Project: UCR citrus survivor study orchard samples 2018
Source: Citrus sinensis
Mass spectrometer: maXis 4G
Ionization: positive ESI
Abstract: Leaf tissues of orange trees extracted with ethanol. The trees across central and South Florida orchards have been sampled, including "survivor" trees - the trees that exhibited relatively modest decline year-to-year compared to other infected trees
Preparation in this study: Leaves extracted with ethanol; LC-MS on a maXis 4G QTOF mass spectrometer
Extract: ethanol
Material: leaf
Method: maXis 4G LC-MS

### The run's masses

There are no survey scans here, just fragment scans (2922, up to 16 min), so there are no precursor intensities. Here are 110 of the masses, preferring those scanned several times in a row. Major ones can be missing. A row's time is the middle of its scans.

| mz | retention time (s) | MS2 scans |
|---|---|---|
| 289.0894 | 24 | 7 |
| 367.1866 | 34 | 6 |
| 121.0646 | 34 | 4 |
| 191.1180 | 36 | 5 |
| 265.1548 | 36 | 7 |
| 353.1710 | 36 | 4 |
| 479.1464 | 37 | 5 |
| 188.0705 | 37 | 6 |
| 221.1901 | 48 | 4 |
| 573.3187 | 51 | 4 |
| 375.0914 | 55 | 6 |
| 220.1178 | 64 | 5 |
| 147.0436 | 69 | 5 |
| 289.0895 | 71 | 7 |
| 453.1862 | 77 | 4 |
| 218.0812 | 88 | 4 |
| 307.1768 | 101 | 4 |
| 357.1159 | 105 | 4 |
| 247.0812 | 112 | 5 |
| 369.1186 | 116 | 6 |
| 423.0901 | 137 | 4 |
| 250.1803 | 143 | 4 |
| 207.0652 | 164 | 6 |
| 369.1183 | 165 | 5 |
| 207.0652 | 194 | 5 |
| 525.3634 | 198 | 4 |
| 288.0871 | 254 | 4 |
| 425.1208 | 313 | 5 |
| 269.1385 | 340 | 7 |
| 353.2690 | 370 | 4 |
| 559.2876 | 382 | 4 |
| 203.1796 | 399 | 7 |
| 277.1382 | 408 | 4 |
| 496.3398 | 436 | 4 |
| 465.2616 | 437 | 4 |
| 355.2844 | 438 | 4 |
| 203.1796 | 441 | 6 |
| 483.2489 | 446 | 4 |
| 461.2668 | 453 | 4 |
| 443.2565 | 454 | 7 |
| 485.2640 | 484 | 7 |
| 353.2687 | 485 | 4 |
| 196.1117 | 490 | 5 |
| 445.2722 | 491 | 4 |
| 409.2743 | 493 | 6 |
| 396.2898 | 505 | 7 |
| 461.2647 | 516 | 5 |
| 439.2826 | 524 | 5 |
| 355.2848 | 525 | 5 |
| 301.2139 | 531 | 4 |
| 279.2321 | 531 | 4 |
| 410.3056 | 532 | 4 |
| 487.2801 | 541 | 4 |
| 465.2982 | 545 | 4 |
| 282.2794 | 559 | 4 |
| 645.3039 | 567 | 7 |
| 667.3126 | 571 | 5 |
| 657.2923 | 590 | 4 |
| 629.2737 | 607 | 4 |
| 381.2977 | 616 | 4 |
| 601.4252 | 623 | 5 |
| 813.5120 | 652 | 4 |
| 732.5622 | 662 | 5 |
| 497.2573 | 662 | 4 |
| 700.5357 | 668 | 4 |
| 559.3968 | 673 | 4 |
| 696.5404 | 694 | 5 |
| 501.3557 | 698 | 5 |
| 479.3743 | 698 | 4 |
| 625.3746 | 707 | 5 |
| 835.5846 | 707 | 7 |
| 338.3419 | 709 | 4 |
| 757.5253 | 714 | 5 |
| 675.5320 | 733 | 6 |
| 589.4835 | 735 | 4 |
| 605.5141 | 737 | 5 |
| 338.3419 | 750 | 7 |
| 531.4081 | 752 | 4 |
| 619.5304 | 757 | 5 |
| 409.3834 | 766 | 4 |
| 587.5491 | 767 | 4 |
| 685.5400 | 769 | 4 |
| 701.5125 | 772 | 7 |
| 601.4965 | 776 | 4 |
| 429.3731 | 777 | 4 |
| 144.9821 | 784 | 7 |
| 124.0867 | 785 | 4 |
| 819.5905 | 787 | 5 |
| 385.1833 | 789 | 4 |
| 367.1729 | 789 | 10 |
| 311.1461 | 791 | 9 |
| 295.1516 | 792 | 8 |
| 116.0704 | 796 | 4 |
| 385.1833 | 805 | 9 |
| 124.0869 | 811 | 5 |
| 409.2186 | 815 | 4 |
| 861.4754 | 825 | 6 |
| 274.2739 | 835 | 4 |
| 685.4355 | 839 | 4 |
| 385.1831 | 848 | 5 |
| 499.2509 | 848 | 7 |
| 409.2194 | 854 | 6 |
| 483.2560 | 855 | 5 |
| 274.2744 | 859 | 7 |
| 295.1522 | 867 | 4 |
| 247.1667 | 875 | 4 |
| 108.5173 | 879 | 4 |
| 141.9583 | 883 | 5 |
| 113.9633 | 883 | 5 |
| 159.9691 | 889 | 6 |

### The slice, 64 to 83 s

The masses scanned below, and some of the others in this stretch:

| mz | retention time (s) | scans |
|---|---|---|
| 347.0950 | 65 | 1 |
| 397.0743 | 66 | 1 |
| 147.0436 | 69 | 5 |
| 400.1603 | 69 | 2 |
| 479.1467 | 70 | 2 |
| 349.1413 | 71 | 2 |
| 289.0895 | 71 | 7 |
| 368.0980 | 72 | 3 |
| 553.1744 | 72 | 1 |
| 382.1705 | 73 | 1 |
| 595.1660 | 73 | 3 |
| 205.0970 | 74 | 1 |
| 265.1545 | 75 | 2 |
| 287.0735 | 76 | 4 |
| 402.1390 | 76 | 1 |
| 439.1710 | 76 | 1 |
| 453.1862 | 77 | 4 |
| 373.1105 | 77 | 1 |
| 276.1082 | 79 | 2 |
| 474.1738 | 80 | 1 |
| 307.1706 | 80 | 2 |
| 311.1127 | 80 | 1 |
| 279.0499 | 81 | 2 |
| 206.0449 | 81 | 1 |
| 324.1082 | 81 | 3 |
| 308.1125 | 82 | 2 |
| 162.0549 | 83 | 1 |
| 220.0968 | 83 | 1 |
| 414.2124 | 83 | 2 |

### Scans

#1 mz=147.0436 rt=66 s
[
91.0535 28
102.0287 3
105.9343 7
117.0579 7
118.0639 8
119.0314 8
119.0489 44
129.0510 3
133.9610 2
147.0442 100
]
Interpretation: Ion formula probably C9H7O2+. (p = 0.51).
Peaks: 147.0442 = C9H7O2+ precursor; 119.0489 = C8H7O+ (CO lost); 91.0535 = C7H7+ (C2O2 lost)

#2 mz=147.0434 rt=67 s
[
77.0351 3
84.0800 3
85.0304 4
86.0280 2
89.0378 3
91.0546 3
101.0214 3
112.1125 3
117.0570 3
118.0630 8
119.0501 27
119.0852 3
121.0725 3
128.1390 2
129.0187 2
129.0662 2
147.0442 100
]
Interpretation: Composition C9H7O2+; not identified further. A better scan would help confirm this.

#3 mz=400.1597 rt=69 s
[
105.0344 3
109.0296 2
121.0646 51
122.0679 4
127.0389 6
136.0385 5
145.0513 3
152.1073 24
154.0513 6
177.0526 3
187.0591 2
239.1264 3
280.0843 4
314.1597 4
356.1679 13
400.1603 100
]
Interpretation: C18H26NO9+; most likely C18H25NO9 as [M+H]+. No structure assigned. (p = 0.95). Class: Organooxygen compounds.
Peaks: 400.1603 = C18H26NO9+ precursor; 314.1597 = C15H24NO6+ (C3H2O3 lost); 187.0591 = C8H11O5+; 152.1073 = C9H14NO+; 136.0385 = C7H6NO2+; 127.0389 = C6H7O3+; 121.0646 = C8H9O+; 105.0344 = C7H5O+
Ranked candidates for C18H25NO9 [M+H]+: 22% CNCCc1ccc(OC2OC(COC(=O)CC(=O)O)C(O)C(O)C2O)cc1 (in silico); 78% none of these

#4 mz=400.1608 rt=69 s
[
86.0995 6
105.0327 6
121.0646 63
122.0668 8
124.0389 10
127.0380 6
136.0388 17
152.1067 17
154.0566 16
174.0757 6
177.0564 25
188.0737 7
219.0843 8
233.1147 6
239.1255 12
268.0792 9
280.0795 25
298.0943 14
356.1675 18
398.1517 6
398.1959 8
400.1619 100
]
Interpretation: C18H26NO9+; most likely C18H25NO9 as [M+H]+. No structure assigned. (p = 0.92). Class: Organooxygen compounds. A better scan would help confirm this.
Peaks: 400.1619 = C18H26NO9+ precursor; 177.0564 = C13H7N+•; 174.0757 = C7H12NO4+; 152.1067 = C9H14NO+; 136.0388 = C7H6NO2+; 127.0380 = C6H7O3+; 124.0389 = C6H6NO2+; 121.0646 = C8H9O+; 105.0327 = C7H5O+
Ranked candidates for C18H25NO9 [M+H]+: 20% CNCCc1ccc(OC2OC(COC(=O)CC(=O)O)C(O)C(O)C2O)cc1 (in silico); 80% none of these

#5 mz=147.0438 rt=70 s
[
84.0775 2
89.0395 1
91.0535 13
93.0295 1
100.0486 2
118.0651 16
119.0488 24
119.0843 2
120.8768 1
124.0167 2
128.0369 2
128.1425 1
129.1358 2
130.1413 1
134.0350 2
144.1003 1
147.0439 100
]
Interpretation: Composition C9H7O2+; not identified further. A better scan would help confirm this. (p = 0.96).
Peaks: 147.0439 = C9H7O2+ precursor; 119.0488 = C8H7O+ (CO lost); 91.0535 = C7H7+ (C2O2 lost); 89.0395 = C7H5+ (C2H2O2 lost)

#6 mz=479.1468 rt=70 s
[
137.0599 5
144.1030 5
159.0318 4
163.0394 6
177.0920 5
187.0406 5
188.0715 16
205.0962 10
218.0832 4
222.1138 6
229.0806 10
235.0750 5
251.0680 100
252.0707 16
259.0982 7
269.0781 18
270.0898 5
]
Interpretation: Composition C28H24NaO6+; not identified further. A better scan would help confirm this. (p = 0.96).
Peaks: 269.0781 = C14H14NaO4+; 251.0680 = C14H12NaO3+; 235.0750 = C16H11O2+; 163.0394 = C9H7O3+; 137.0599 = C8H9O2+

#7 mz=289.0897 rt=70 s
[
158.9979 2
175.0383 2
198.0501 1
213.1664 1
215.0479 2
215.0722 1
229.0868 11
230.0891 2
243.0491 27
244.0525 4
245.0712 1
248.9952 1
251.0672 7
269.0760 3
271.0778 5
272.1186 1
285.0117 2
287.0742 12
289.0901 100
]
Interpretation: Ion formula probably C10H18NaO8+. The call may need more than this one scan.

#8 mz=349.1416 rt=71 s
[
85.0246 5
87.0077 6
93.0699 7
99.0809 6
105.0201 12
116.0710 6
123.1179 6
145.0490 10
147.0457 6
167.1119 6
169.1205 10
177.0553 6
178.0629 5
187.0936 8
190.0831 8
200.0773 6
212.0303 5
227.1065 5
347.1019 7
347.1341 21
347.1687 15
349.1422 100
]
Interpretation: Composition C20H22NaO4+; not identified further. This ion alone may not settle the call.

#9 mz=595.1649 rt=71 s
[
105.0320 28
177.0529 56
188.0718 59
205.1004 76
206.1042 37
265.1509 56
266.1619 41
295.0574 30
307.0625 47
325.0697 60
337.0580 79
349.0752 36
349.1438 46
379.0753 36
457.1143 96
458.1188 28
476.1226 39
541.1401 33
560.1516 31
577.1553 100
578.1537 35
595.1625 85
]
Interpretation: Composition C27H31O15+; not identified further.

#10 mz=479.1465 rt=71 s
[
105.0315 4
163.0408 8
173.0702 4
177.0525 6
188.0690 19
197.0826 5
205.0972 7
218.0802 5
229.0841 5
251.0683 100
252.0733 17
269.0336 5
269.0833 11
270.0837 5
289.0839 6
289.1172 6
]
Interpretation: Composition C28H24NaO6+; not identified further. A better scan would help confirm this. (p = 0.96).
Peaks: 289.0839 = C17H14NaO3+; 251.0683 = C14H12NaO3+; 229.0841 = C12H14NaO3+; 177.0525 = C8H10NaO3+; 105.0315 = C5H6NaO+

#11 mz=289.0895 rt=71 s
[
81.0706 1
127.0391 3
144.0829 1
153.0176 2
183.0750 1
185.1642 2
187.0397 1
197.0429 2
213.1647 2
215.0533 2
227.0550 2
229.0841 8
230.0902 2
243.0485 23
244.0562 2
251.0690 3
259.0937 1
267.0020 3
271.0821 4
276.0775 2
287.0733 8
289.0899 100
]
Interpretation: Mass differences fit C2H6O to 243.0485. Small ions: 127.0391 C6H7O3+. Formula: undetermined. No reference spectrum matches.

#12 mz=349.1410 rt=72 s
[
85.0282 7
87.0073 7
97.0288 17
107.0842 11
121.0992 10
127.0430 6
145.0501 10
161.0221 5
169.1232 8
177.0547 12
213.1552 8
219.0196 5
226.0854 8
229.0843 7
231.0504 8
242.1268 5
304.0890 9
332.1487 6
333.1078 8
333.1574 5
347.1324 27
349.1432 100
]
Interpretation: Small ions: 97.0288 C5H5O2+, 87.0073 C3H3O3+, 85.0282 C4H5O2+. Formula: undetermined. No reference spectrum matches.

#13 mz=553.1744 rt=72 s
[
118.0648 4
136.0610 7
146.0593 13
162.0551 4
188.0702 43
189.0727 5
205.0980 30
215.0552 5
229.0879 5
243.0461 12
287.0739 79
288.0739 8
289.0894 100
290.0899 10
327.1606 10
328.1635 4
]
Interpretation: Ion formula probably C20H34NaO16+. (p = 0.51).
Peaks: 289.0894 = C10H18NaO8+; 287.0739 = C10H16NaO8+; 215.0552 = C9H11O6+

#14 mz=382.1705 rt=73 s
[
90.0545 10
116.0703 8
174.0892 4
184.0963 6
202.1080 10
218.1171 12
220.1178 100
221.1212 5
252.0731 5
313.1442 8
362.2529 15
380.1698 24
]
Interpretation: [M+H]+ of C15H27NO10; a weak lead is CC(C)(COC1OC(CO)C(O)C(O)C1O)C(O)C(=O)NCCC(=O)O or something close to it. (p = 0.57). Class: Fatty Acyls.
Peaks: 220.1178 = C9H18NO5+; 218.1171 = C13H16NO2+; 202.1080 = C9H16NO4+; 184.0963 = C9H14NO3+; 116.0703 = C5H10NO2+; 90.0545 = C3H8NO2+
Ranked candidates for C15H27NO10 [M+H]+: 18% CC(C)(COC1OC(CO)C(O)C(O)C1O)C(O)C(=O)NCCC(=O)O; 82% none of these

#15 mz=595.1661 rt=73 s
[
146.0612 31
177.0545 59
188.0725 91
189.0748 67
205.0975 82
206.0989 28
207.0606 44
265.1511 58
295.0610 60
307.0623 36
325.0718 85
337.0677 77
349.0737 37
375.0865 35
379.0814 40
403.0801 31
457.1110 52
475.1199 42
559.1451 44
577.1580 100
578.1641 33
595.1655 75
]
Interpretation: Composition C27H31O15+; not identified further.

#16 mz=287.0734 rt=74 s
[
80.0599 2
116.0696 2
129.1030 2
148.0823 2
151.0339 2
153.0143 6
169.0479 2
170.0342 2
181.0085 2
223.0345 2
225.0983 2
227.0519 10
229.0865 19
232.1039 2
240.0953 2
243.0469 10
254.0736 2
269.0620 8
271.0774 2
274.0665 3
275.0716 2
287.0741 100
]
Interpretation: Mass differences fit H2O to 269.0620, C2H4O2 to 227.0519. Candidate ion formulas, none certain: C16H15O3S+ 0.38. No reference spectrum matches.

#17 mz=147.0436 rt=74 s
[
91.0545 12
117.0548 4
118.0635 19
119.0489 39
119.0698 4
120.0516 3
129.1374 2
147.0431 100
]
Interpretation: Composition C9H7O2+; not identified further. A better scan would help confirm this. (p = 0.97).
Peaks: 147.0431 = C9H7O2+ precursor; 119.0489 = C8H7O+ (CO lost); 91.0545 = C7H7+ (C2O2 lost)

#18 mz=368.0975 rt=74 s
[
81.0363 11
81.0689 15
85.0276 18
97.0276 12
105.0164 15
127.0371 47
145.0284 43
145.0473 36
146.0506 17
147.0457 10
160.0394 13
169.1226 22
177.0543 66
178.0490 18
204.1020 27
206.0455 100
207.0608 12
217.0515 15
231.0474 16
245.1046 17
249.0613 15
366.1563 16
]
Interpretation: C16H18NO9+; most likely C16H17NO9 as [M+H]+. No structure assigned. (p = 0.89).
Peaks: 249.0613 = C9H13O8+; 245.1046 = C14H15NO3+•; 206.0455 = C10H8NO4+; 204.1020 = C12H14NO2+; 178.0490 = C9H8NO3+; 177.0543 = C10H9O3+; 160.0394 = C9H6NO2+; 145.0284 = C9H5O2+; 97.0276 = C5H5O2+; 85.0276 = C4H5O2+; 81.0689 = C6H9+

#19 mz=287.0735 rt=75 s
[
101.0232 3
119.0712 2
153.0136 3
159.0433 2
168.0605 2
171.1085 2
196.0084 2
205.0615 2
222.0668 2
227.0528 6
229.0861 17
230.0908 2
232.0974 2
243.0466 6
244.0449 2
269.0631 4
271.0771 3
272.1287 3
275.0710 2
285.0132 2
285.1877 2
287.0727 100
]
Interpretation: Ion formula probably C10H16NaO8+. A better scan would help confirm this.

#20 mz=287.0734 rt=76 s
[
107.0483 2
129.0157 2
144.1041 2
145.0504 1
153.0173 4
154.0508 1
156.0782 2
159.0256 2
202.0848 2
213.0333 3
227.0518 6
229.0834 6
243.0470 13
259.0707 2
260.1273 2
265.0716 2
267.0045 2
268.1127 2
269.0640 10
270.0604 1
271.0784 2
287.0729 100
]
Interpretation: Ion formula probably C10H16NaO8+. (p = 0.59).
Peaks: 287.0729 = C10H16NaO8+ precursor; 269.0640 = C10H14NaO7+ (H2O lost); 243.0470 = C8H12NaO7+ (C2H4O lost); 227.0518 = C8H12NaO6+ (C2H4O2 lost); 159.0256 = C4H8NaO5+; 153.0173 = C7H5O4+; 145.0504 = C6H9O4+; 129.0157 = C3H6NaO4+; 107.0483 = C7H7O+

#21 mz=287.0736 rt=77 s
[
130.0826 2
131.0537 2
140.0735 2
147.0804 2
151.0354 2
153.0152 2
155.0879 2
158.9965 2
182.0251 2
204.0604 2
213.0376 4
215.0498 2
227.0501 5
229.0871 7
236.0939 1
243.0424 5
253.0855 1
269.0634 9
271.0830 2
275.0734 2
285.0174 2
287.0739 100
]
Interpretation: Ion formula probably C10H16NaO8+.

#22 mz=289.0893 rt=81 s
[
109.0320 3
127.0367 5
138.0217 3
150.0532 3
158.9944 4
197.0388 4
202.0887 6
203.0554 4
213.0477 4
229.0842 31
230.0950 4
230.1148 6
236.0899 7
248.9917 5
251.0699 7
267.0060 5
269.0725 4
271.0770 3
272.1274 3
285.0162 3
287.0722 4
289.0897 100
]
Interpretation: Ion formula probably C10H18NaO8+. The call may need more than this one scan.

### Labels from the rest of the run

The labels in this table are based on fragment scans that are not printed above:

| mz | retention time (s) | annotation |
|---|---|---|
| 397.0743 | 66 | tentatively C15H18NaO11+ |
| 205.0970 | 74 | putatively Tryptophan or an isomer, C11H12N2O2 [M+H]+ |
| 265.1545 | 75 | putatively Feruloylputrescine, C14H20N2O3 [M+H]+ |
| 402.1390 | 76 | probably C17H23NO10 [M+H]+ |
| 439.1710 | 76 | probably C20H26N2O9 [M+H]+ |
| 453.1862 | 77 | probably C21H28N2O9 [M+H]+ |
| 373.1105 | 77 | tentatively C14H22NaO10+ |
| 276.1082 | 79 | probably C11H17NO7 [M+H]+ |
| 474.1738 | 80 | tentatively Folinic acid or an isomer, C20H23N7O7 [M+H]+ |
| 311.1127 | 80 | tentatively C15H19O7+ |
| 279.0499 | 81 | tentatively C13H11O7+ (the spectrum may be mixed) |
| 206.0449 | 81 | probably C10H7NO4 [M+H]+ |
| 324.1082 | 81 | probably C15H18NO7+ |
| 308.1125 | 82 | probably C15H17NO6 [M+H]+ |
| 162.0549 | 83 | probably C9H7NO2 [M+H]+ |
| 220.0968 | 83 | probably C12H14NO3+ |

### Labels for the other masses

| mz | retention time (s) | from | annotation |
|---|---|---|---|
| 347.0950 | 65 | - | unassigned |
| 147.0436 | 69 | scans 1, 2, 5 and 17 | tentatively C9H7O2+ |
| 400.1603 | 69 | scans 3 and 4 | probably C18H25NO9 [M+H]+ |
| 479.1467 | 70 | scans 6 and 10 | probably C28H24NaO6+ |
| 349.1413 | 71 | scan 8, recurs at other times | probably C20H22NaO4+ (perhaps background, or a peak's tail) |
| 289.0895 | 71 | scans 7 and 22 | tentatively C10H18NaO8+ |
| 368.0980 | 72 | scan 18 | probably C16H17NO9 [M+H]+ |
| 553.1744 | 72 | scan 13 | tentatively C20H34NaO16+ |
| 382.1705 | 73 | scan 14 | tentatively CC(C)(COC1OC(CO)C(O)C(O)C1O)C(O)C(=O)NCCC(=O)O or an isomer, C15H27NO10 [M+H]+ |
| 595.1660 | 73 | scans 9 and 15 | probably C27H31O15+ |
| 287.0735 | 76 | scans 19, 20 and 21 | tentatively C10H16NaO8+ |
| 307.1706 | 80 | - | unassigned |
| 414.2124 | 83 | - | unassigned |